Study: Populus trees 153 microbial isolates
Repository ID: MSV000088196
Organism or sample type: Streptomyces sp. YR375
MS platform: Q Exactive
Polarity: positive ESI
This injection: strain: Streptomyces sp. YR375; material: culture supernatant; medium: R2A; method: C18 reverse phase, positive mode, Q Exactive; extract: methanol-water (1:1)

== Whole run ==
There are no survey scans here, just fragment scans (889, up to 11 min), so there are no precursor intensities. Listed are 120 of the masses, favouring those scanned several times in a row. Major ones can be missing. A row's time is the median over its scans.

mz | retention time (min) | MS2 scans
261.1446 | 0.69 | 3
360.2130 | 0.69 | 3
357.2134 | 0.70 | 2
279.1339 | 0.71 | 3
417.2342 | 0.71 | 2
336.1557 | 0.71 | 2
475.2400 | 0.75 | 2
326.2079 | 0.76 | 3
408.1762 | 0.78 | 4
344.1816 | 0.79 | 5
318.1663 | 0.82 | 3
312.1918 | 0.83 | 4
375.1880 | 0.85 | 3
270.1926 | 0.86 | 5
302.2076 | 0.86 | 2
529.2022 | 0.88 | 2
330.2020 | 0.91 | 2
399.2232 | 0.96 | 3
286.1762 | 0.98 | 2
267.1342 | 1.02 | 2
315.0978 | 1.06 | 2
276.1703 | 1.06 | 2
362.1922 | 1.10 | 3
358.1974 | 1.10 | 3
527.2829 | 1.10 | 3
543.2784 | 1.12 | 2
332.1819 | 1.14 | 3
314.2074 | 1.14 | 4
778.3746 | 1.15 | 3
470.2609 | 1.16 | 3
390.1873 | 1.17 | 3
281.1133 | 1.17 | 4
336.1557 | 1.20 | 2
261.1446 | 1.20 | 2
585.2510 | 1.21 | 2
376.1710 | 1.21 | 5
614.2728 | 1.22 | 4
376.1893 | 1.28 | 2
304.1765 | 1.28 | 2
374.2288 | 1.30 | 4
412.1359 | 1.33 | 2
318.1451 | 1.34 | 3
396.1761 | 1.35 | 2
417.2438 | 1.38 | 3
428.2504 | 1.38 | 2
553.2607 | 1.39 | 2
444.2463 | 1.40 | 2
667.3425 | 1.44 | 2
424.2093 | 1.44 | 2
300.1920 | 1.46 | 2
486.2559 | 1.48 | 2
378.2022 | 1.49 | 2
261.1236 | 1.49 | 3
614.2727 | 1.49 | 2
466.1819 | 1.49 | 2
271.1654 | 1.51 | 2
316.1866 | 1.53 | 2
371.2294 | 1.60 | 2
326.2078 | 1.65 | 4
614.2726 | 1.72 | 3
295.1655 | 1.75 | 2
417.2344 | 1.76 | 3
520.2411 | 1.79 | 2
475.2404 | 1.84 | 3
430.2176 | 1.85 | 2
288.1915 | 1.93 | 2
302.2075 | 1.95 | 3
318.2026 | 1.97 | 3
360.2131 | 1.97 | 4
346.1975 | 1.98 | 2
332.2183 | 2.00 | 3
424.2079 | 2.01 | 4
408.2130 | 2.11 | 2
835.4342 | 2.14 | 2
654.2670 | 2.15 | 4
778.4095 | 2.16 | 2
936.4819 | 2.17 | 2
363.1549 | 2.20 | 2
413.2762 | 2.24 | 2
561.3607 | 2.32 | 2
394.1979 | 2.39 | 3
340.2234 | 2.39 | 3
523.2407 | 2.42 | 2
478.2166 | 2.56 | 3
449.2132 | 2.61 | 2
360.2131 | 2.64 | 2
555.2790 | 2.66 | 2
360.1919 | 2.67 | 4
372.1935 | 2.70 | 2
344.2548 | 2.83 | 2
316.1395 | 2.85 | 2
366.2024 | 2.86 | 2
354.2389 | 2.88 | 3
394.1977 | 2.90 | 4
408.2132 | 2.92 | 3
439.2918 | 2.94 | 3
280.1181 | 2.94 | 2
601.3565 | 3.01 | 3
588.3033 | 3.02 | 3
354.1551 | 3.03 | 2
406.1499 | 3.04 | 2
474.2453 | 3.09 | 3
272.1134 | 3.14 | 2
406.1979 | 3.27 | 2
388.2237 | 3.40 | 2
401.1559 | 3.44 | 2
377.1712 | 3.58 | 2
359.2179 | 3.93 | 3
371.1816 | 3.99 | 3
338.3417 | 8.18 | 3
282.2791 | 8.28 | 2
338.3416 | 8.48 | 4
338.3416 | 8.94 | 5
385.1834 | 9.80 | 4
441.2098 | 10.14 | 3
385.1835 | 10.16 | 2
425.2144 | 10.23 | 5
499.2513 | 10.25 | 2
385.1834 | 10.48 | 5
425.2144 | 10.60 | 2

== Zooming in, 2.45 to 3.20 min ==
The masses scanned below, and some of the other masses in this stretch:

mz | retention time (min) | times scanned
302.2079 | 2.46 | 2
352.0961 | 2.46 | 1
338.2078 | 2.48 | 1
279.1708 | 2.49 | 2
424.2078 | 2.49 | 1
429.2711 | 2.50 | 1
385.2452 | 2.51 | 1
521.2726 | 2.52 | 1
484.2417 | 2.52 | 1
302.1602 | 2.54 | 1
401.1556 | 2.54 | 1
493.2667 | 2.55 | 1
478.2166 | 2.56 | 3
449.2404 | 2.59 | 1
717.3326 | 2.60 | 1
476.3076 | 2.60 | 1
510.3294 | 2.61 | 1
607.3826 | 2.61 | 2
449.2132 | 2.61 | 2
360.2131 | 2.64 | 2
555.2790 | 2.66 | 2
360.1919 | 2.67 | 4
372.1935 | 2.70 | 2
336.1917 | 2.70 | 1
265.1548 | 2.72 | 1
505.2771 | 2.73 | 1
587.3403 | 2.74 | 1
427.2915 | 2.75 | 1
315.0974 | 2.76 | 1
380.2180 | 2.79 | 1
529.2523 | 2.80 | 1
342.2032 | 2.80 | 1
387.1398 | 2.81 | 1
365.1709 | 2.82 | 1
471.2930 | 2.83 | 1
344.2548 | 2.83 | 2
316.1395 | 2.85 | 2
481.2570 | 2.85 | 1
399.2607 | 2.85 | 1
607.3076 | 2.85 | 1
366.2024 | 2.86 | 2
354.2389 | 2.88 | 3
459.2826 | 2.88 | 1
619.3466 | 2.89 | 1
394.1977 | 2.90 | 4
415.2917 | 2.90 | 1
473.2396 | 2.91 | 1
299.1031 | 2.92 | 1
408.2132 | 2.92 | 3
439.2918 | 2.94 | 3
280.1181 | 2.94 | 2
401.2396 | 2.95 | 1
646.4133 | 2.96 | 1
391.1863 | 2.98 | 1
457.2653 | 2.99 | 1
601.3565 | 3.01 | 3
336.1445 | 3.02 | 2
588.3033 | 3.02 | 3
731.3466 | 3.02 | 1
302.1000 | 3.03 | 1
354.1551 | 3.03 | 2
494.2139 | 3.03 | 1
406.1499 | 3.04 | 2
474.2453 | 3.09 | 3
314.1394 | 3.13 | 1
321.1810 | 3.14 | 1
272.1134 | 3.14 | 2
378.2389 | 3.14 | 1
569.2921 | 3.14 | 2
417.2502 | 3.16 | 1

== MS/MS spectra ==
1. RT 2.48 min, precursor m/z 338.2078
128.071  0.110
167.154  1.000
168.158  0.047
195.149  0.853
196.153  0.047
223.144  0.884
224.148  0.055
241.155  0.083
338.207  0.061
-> C17H28N3O4+; most likely C17H27N3O4 as [M+H]+. No structure assigned. Likely class: Carboxylic acids and derivatives.
Annotated peaks:
- m/z 338.207 precursor
- m/z 241.155 C12H21N2O3+ loss of C5H7NO
- m/z 223.144 C12H19N2O2+ loss of C5H9NO2
- m/z 195.149 C11H19N2O+ loss of C6H9NO3
- m/z 167.154 C10H19N2+ loss of C7H9NO4
- m/z 128.071 C6H10NO2+

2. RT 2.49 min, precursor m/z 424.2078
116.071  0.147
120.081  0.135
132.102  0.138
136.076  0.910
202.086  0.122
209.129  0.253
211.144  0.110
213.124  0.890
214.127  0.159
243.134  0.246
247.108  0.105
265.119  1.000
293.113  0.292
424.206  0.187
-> Tentatively Tyr-Leu-Glu, CC(C)CC(NC(=O)C(N)Cc1ccc(O)cc1)C(=O)NC(CCC(=O)O)C(=O)O or a related isomer (C20H29N3O7, [M+H]+).
Annotated peaks:
- m/z 424.206 precursor
- m/z 293.113 C14H17N2O5+ loss of C6H13NO2
- m/z 265.119 C13H17N2O4+ loss of C7H13NO3
- m/z 247.108 C13H15N2O3+ loss of C7H15NO4
- m/z 243.134 C11H19N2O4+ loss of C9H11NO3
- m/z 213.124 C10H17N2O3+
- m/z 211.144 C11H19N2O2+
- m/z 209.129 C11H17N2O2+
- m/z 202.086 C12H12NO2+
- m/z 136.076 C8H10NO+
- m/z 132.102 C6H14NO2+
- m/z 116.071 C5H10NO2+

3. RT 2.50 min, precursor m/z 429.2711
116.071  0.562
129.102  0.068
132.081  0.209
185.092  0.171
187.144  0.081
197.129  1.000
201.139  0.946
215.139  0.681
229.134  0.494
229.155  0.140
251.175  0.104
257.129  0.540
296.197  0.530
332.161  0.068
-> The ion is C20H37N4O6+. A better scan would help confirm this.
Annotated peaks:
- m/z 296.197 C15H26N3O3+ loss of C5H11NO3
- m/z 251.175 C14H23N2O2+ loss of C6H14N2O4
- m/z 229.155 C11H21N2O3+
- m/z 229.134 C14H17N2O+
- m/z 215.139 C10H19N2O3+
- m/z 201.139 C13H17N2+
- m/z 197.129 C10H17N2O2+
- m/z 187.144 C9H19N2O2+
- m/z 185.092 C8H13N2O3+
- m/z 132.081 C9H10N+
- m/z 116.071 C5H10NO2+

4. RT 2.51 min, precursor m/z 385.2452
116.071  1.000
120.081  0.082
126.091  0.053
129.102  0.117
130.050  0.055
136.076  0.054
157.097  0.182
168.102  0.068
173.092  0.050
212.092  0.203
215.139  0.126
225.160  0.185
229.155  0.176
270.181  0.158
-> C18H33N4O5+; most likely C18H32N4O5 as [M+H]+. No structure assigned.
Annotated peaks:
- m/z 270.181 C13H24N3O3+ loss of C5H9NO2
- m/z 229.155 C11H21N2O3+ loss of C7H12N2O2
- m/z 225.160 C12H21N2O2+ loss of C6H12N2O3
- m/z 215.139 C10H19N2O3+ loss of C8H14N2O2
- m/z 212.092 C10H14NO4+ loss of C8H19N3O
- m/z 173.092 C7H13N2O3+
- m/z 168.102 C9H14NO2+
- m/z 157.097 C7H13N2O2+
- m/z 136.076 C8H10NO+
- m/z 130.050 C5H8NO3+
- m/z 126.091 C7H12NO+
- m/z 116.071 C5H10NO2+

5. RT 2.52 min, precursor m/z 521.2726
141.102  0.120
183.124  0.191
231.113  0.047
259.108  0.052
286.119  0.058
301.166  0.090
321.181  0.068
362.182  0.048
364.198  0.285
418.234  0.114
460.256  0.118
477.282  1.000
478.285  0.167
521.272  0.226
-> Best ion formula, uncertain: C24H37N6O7+.
Annotated peaks:
- m/z 521.272 precursor
- m/z 477.282 C23H37N6O5+ loss of CO2
- m/z 460.256 C23H34N5O5+ loss of CH3NO2
- m/z 418.234 C22H32N3O5+ loss of C2H5N3O2
- m/z 364.198 C17H26N5O4+ loss of C7H11NO3
- m/z 362.182 C17H24N5O4+ loss of C7H13NO3
- m/z 321.181 C17H25N2O4+
- m/z 301.166 C16H21N4O2+
- m/z 286.119 C15H16N3O3+
- m/z 259.108 C14H15N2O3+
- m/z 231.113 C13H15N2O2+
- m/z 183.124 C8H15N4O+
- m/z 141.102 C7H13N2O+

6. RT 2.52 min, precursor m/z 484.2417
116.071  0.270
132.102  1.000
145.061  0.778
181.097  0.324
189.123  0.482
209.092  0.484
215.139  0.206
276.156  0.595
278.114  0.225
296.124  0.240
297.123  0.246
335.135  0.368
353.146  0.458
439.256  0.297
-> C21H34N5O8+; most likely C21H33N5O8 as [M+H]+. No structure assigned.
Annotated peaks:
- m/z 353.146 C15H21N4O6+ loss of C6H13NO2
- m/z 335.135 C15H19N4O5+ loss of C6H15NO3
- m/z 296.124 C13H18N3O5+ loss of C8H16N2O3
- m/z 278.114 C13H16N3O4+
- m/z 276.156 C11H22N3O5+
- m/z 215.139 C10H19N2O3+
- m/z 209.092 C10H13N2O3+
- m/z 189.123 C8H17N2O3+
- m/z 181.097 C9H13N2O2+
- m/z 145.061 C5H9N2O3+
- m/z 132.102 C6H14NO2+
- m/z 116.071 C5H10NO2+

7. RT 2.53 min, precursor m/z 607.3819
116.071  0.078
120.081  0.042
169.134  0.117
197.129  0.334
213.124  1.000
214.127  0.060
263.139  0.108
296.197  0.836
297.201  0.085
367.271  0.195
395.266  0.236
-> Tentatively CC(C)C(NC(=O)C1CCCN1)C(=O)NC(C(=O)NC(C(=O)N1CCCC1C(=O)N1CCCC1C(=O)O)C(C)C)C(C)C or a related isomer (C30H50N6O7, [M+H]+). Likely class: Polypeptides.
Annotated peaks:
- m/z 395.266 C20H35N4O4+
- m/z 296.197 C15H26N3O3+
- m/z 263.139 C14H19N2O3+
- m/z 213.124 C10H17N2O3+
- m/z 197.129 C10H17N2O2+
- m/z 169.134 C9H17N2O+
- m/z 116.071 C5H10NO2+

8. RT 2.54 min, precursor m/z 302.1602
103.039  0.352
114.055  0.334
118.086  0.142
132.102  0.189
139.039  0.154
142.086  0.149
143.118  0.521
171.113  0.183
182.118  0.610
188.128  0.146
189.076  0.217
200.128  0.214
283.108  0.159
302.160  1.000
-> Best ion formula, uncertain: C14H24NO6+.
Annotated peaks:
- m/z 302.160 precursor
- m/z 200.128 C10H18NO3+ loss of C4H6O3
- m/z 189.076 C8H13O5+ loss of C6H11NO
- m/z 188.128 C9H18NO3+ loss of C5H6O3
- m/z 182.118 C10H16NO2+ loss of C4H8O4
- m/z 142.086 C7H12NO2+ loss of C7H12O4
- m/z 139.039 C7H7O3+ loss of C7H17NO3
- m/z 132.102 C6H14NO2+ loss of C8H10O4
- m/z 118.086 C5H12NO2+ loss of C9H12O4
- m/z 114.055 C5H8NO2+ loss of C9H16O4
- m/z 103.039 C4H7O3+ loss of C10H17NO3

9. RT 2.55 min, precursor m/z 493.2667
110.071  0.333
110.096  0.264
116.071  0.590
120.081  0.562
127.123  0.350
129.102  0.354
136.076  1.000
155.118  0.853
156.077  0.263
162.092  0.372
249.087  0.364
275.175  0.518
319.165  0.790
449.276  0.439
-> Tentative formulas, best first: C24H37N4O7+ 0.13. Losses from the precursor: CO2 to 449.276. Low-mass fragments fit 156.077 C6H10N3O2+, 155.118 C8H15N2O+, 136.076 C8H10NO+, 127.123 C7H15N2+, 116.071 C5H10NO2+, 110.096 C7H12N+, 110.071 C5H8N3+. Possible markers: 136.076 (tyrosine immonium), 110.071 (histidine immonium).

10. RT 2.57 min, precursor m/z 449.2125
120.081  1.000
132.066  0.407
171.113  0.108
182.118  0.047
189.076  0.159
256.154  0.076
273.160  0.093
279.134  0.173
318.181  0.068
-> Best ion formula, uncertain: C19H33N2O10+. A better scan would help confirm this.
Annotated peaks:
- m/z 273.160 C16H21N2O2+
- m/z 256.154 C13H22NO4+ loss of C6H11NO6
- m/z 189.076 C8H13O5+
- m/z 182.118 C10H16NO2+
- m/z 171.113 C8H15N2O2+
- m/z 132.066 C5H10NO3+

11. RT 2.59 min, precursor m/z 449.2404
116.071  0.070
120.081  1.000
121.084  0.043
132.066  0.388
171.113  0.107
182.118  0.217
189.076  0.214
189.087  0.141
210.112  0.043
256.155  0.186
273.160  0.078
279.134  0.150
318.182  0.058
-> C22H33N4O6+; most likely C22H32N4O6 as [M+H]+. No structure assigned. A better scan would help confirm this.
Annotated peaks:
- m/z 318.182 C17H24N3O3+ loss of C5H9NO3
- m/z 279.134 C14H19N2O4+ loss of C8H14N2O2
- m/z 273.160 C16H21N2O2+ loss of C6H12N2O4
- m/z 256.155 C13H22NO4+ loss of C9H11N3O2
- m/z 210.112 C11H16NO3+
- m/z 189.087 C7H13N2O4+
- m/z 189.076 C8H13O5+
- m/z 182.118 C10H16NO2+
- m/z 171.113 C8H15N2O2+
- m/z 132.066 C5H10NO3+
- m/z 116.071 C5H10NO2+

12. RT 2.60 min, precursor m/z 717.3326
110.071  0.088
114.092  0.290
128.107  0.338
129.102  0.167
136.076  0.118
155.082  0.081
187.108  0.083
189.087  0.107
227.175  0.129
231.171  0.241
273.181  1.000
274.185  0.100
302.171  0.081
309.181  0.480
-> Low-mass fragments fit 155.082 C7H11N2O2+, 136.076 C8H10NO+, 128.107 C7H14NO+, 114.092 C6H12NO+, 110.071 C5H8N3+.

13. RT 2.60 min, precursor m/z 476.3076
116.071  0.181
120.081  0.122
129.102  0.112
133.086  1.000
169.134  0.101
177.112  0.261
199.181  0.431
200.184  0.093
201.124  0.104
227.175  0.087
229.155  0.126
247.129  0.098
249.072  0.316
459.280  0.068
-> Likely decaethylene glycol, OCCOCCOCCOCCOCCOCCOCCOCCOCCOCCO or a close isomer (C20H42O11, [M+NH4]+).
Annotated peaks:
- m/z 459.280 C20H43O11+ loss of NH3
- m/z 177.112 C8H17O4+
- m/z 133.086 C6H13O3+
Chance of each structure for C20H42O11 [M+NH4]+:
- 35% decaethylene glycol, OCCOCCOCCOCCOCCOCCOCCOCCOCCOCCO
- 65% other

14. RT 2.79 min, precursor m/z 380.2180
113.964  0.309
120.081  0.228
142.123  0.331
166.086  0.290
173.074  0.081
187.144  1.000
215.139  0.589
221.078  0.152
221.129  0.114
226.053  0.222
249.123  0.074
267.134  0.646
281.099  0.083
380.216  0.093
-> Tentatively Leu-Thr-Phe, CC(C)CC(N)C(=O)NC(C(=O)NC(Cc1ccccc1)C(=O)O)C(C)O or a related isomer (C19H29N3O5, [M+H]+). Likely class: Polypeptides.
Annotated peaks:
- m/z 380.216 precursor
- m/z 267.134 C13H19N2O4+ loss of C6H11NO
- m/z 249.123 C13H17N2O3+ loss of C6H13NO2
- m/z 221.129 C12H17N2O2+ loss of C7H13NO3
- m/z 215.139 C10H19N2O3+ loss of C9H11NO2
- m/z 187.144 C9H19N2O2+ loss of C10H11NO3
- m/z 166.086 C9H12NO2+
- m/z 142.123 C8H16NO+

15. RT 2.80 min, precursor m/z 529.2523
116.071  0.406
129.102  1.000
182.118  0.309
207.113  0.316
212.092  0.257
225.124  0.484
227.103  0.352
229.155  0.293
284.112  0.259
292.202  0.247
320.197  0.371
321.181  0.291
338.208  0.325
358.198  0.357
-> Low-mass fragments fit 116.071 C5H10NO2+.

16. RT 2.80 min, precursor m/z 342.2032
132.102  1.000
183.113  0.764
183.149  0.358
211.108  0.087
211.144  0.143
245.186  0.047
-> C16H28N3O5+; most likely C16H27N3O5 as [M+H]+. No structure assigned.
Annotated peaks:
- m/z 245.186 C12H25N2O3+ loss of C4H3NO2
- m/z 211.144 C11H19N2O2+ loss of C5H9NO3
- m/z 211.108 C10H15N2O3+ loss of C6H13NO2
- m/z 183.149 C10H19N2O+ loss of C6H9NO4
- m/z 183.113 C9H15N2O2+ loss of C7H13NO3
- m/z 132.102 C6H14NO2+

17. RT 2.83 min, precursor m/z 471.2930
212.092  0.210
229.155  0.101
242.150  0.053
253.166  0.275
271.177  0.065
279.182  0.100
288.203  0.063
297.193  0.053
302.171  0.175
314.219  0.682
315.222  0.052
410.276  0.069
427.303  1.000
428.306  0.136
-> Losses from the precursor: CO2 to 427.303.

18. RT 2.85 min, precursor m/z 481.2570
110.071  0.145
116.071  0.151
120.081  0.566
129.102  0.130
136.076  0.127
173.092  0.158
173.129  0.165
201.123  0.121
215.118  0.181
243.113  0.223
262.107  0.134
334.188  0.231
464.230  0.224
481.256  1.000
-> Best ion formula, uncertain: C25H33N6O4+. A better scan would help confirm this.
Annotated peaks:
- m/z 481.256 precursor
- m/z 464.230 C25H30N5O4+ loss of NH3
- m/z 334.188 C16H24N5O3+ loss of C9H9NO
- m/z 262.107 C14H16NO4+
- m/z 243.113 C14H15N2O2+
- m/z 215.118 C13H15N2O+
- m/z 201.123 C9H17N2O3+
- m/z 173.129 C8H17N2O2+
- m/z 173.092 C7H13N2O3+
- m/z 136.076 C8H10NO+
- m/z 116.071 C5H10NO2+
- m/z 110.071 C5H8N3+

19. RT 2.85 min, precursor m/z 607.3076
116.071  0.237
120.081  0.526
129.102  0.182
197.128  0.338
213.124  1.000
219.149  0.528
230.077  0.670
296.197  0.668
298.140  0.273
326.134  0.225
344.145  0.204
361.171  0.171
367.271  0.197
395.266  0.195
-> Low-mass fragments fit 116.071 C5H10NO2+.

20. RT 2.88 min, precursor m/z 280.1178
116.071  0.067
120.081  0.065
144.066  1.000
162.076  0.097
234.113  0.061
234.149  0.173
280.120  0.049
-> [M+H]+ of C14H17NO5; best candidate, uncertain: 2-[(2-phenylacetyl)amino]hexanedioic acid, O=C(O)CCCC(NC(=O)Cc1ccccc1)C(=O)O. Likely class: Carboxylic acids and derivatives.
Annotated peaks:
- m/z 280.120 precursor
- m/z 234.113 C13H16NO3+ loss of CH2O2
- m/z 162.076 C6H12NO4+ loss of C8H6O
- m/z 144.066 C6H10NO3+ loss of C8H8O2
- m/z 116.071 C5H10NO2+ loss of C9H8O3
Chance of each structure for C14H17NO5 [M+H]+:
- 64% 2-[(2-phenylacetyl)amino]hexanedioic acid, O=C(O)CCCC(NC(=O)Cc1ccccc1)C(=O)O
- 36% other

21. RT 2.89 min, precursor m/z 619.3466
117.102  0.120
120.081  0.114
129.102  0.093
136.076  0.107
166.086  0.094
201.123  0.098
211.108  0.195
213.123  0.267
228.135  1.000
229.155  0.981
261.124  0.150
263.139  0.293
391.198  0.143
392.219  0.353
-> Best ion formula, uncertain: C30H47N6O8+.
Annotated peaks:
- m/z 392.219 C20H30N3O5+
- m/z 391.198 C19H27N4O5+
- m/z 263.139 C14H19N2O3+
- m/z 261.124 C14H17N2O3+
- m/z 229.155 C11H21N2O3+
- m/z 228.135 C10H18N3O3+
- m/z 213.123 C10H17N2O3+
- m/z 211.108 C10H15N2O3+
- m/z 201.123 C9H17N2O3+
- m/z 166.086 C9H12NO2+
- m/z 136.076 C8H10NO+
- m/z 117.102 C5H13N2O+

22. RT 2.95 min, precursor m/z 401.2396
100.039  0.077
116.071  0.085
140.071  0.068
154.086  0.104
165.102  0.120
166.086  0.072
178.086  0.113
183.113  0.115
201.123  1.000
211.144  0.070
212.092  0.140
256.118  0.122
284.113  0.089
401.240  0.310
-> The ion is C18H33N4O6+. Likely class: Macrolactams.
Annotated peaks:
- m/z 401.240 precursor
- m/z 284.113 C13H18NO6+ loss of C5H15N3
- m/z 256.118 C12H18NO5+ loss of C6H15N3O
- m/z 212.092 C10H14NO4+ loss of C8H19N3O2
- m/z 211.144 C11H19N2O2+ loss of C7H14N2O4
- m/z 201.123 C9H17N2O3+
- m/z 183.113 C9H15N2O2+
- m/z 178.086 C10H12NO2+
- m/z 166.086 C9H12NO2+
- m/z 165.102 C9H13N2O+
- m/z 154.086 C8H12NO2+
- m/z 140.071 C7H10NO2+
- m/z 116.071 C5H10NO2+
- m/z 100.039 C4H6NO2+

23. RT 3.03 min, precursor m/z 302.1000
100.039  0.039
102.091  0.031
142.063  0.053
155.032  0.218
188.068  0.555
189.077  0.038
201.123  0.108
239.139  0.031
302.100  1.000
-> Elutes with scan 20, and the two masses fit one molecule, C14H17NO5, as [M+H]+ there and [M+Na]+ here. The ion is then C14H17NNaO5+.
Annotated peaks:
- m/z 302.100 precursor
- m/z 188.068 C9H11NNaO2+ loss of C5H6O3
- m/z 155.032 C5H8NaO4+ loss of C9H9NO
- m/z 142.063 C8H9NNa+ loss of C6H8O5
- m/z 102.091 C5H12NO+
- m/z 100.039 C4H6NO2+

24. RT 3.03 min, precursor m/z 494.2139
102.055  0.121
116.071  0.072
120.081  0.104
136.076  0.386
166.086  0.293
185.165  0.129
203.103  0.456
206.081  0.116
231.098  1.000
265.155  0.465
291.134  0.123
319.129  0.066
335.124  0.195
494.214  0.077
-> Best ion formula, uncertain: C23H32N3O9+.
Annotated peaks:
- m/z 494.214 precursor
- m/z 335.124 C16H19N2O6+ loss of C7H13NO3
- m/z 319.129 C16H19N2O5+ loss of C7H13NO4
- m/z 291.134 C15H19N2O4+
- m/z 265.155 C14H21N2O3+
- m/z 231.098 C9H15N2O5+
- m/z 206.081 C11H12NO3+
- m/z 203.103 C8H15N2O4+
- m/z 185.165 C10H21N2O+
- m/z 166.086 C9H12NO2+
- m/z 136.076 C8H10NO+
- m/z 116.071 C5H10NO2+
- m/z 102.055 C4H8NO2+

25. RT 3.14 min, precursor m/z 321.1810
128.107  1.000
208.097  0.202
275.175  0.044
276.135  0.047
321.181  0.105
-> C17H25N2O4+; most likely C17H24N2O4 as [M+H]+. No structure assigned.
Annotated peaks:
- m/z 321.181 precursor
- m/z 275.175 C16H23N2O2+ loss of CH2O2
- m/z 208.097 C11H14NO3+ loss of C6H11NO
- m/z 128.107 C7H14NO+ loss of C10H11NO3

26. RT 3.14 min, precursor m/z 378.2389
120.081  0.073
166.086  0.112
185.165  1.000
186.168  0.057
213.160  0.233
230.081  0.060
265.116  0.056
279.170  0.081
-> Tentatively Val-Leu-Phe, CC(C)CC(NC(=O)C(N)C(C)C)C(=O)NC(Cc1ccccc1)C(=O)O or a related isomer (C20H31N3O4, [M+H]+). Likely class: Polypeptides.
Annotated peaks:
- m/z 279.170 C15H23N2O3+ loss of C5H9NO
- m/z 213.160 C11H21N2O2+ loss of C9H11NO2
- m/z 185.165 C10H21N2O+ loss of C10H11NO3
- m/z 166.086 C9H12NO2+
Chance of each structure for C20H31N3O4 [M+H]+:
- 4% Val-Leu-Phe, CC(C)CC(NC(=O)C(N)C(C)C)C(=O)NC(Cc1ccccc1)C(=O)O
- 4% Val-Ile-Phe, CCC(C)C(NC(=O)C(N)C(C)C)C(=O)NC(Cc1ccccc1)C(=O)O
- 4% Ile-Val-Phe, CCC(C)C(N)C(=O)NC(C(=O)NC(Cc1ccccc1)C(=O)O)C(C)C
- 3% Leu-Val-Phe, CC(C)CC(N)C(=O)NC(C(=O)NC(Cc1ccccc1)C(=O)O)C(C)C
- 85% other

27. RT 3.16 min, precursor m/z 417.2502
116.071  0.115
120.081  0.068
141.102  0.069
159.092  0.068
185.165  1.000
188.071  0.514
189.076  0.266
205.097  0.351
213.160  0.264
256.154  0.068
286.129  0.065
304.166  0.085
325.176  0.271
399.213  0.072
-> Tentatively CC(C)CC(NC(=O)C(N)C(C)C)C(=O)NC(Cc1c[nH]c2ccccc12)C(=O)O or a related isomer (C22H32N4O4, [M+H]+).
Annotated peaks:
- m/z 304.166 C16H22N3O3+ loss of C6H11NO
- m/z 256.154 C13H22NO4+ loss of C9H11N3
- m/z 213.160 C11H21N2O2+
- m/z 205.097 C11H13N2O2+
- m/z 188.071 C11H10NO2+
- m/z 185.165 C10H21N2O+
- m/z 159.092 C10H11N2+
- m/z 141.102 C7H13N2O+
- m/z 116.071 C5H10NO2+

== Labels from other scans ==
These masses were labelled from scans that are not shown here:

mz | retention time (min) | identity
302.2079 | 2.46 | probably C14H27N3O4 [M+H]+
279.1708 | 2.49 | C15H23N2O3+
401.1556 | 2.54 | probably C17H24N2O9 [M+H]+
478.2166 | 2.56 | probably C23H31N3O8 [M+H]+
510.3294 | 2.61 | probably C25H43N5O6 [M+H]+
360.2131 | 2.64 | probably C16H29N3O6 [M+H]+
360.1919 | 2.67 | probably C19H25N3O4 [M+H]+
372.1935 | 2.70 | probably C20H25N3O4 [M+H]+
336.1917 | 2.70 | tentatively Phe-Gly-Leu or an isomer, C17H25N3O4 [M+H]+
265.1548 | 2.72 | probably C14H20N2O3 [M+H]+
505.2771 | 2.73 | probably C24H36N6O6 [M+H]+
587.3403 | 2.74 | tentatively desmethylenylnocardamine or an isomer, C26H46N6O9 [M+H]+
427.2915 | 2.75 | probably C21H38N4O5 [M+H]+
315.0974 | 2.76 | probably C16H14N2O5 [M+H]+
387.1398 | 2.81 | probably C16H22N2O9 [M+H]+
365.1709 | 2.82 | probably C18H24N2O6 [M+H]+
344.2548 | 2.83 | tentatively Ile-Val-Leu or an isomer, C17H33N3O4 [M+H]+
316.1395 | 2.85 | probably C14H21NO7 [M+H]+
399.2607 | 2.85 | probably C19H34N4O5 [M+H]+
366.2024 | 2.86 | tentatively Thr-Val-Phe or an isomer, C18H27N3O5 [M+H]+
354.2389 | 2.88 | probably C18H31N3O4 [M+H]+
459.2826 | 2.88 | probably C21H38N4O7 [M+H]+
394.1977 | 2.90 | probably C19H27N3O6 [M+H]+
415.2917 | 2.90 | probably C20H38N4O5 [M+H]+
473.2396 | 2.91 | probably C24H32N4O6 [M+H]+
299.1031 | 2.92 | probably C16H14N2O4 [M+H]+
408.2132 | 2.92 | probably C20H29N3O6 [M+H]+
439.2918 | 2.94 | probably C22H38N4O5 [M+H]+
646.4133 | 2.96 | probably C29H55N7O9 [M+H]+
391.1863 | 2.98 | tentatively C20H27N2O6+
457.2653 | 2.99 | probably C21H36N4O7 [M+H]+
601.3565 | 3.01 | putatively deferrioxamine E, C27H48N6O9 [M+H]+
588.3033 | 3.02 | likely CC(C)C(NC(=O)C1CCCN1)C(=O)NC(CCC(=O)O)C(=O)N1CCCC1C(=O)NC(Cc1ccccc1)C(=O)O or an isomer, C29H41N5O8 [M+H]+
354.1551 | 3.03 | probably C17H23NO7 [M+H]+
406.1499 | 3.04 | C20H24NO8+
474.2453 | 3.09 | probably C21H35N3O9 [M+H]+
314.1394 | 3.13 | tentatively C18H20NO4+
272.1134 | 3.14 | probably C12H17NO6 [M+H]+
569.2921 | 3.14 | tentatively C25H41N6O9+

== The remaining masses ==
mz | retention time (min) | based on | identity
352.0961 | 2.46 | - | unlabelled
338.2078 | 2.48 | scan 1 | probably C17H27N3O4 [M+H]+
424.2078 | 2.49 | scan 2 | tentatively Tyr-Leu-Glu or an isomer, C20H29N3O7 [M+H]+
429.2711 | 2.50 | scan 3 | probably C20H37N4O6+
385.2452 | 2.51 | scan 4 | probably C18H32N4O5 [M+H]+
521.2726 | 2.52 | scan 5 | tentatively C24H37N6O7+
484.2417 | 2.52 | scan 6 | probably C21H33N5O8 [M+H]+
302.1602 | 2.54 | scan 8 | tentatively C14H24NO6+
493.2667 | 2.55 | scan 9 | unlabelled
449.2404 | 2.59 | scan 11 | probably C22H32N4O6 [M+H]+
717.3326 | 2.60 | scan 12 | unlabelled
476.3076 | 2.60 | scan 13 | likely decaethylene glycol or an isomer, C20H42O11 [M+NH4]+, usually a lab contaminant
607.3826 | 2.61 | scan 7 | tentatively CC(C)C(NC(=O)C1CCCN1)C(=O)NC(C(=O)NC(C(=O)N1CCCC1C(=O)N1CCCC1C(=O)O)C(C)C)C(C)C or an isomer, C30H50N6O7 [M+H]+
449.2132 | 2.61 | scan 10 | tentatively C19H33N2O10+
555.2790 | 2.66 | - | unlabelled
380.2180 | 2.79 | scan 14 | tentatively Leu-Thr-Phe or an isomer, C19H29N3O5 [M+H]+
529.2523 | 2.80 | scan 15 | unlabelled
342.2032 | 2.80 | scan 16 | probably C16H27N3O5 [M+H]+
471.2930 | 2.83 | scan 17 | unlabelled
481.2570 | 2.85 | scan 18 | tentatively C25H33N6O4+
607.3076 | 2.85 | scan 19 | unlabelled
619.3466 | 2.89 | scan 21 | tentatively C30H47N6O8+
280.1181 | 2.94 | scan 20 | tentatively 2-[(2-phenylacetyl)amino]hexanedioic acid, C14H17NO5 [M+H]+
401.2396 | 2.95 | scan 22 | C18H33N4O6+
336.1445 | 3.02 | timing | probably [M+H-H2O]+ of the molecule that gives 354.1551 (C17H23NO7)
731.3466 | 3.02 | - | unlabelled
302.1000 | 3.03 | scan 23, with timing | probably [M+Na]+ of the molecule that gives 280.1181 (tentatively 2-[(2-phenylacetyl)amino]hexanedioic acid)
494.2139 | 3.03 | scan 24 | tentatively C23H32N3O9+
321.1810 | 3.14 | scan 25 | probably C17H24N2O4 [M+H]+
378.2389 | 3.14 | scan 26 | tentatively Val-Leu-Phe or an isomer, C20H31N3O4 [M+H]+
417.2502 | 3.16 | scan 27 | tentatively CC(C)CC(NC(=O)C(N)C(C)C)C(=O)NC(Cc1c[nH]c2ccccc12)C(=O)O or an isomer, C22H32N4O4 [M+H]+

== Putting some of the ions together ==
- At 2.94 min, 2 masses probably come from one molecule, tentatively 2-[(2-phenylacetyl)amino]hexanedioic acid (C14H17NO5): 280.1181 [M+H]+ and 302.1000 [M+Na]+.
- At 3.03 min, 2 masses probably come from one molecule, C17H23NO7: 354.1551 [M+H]+ and 336.1445 [M+H-H2O]+.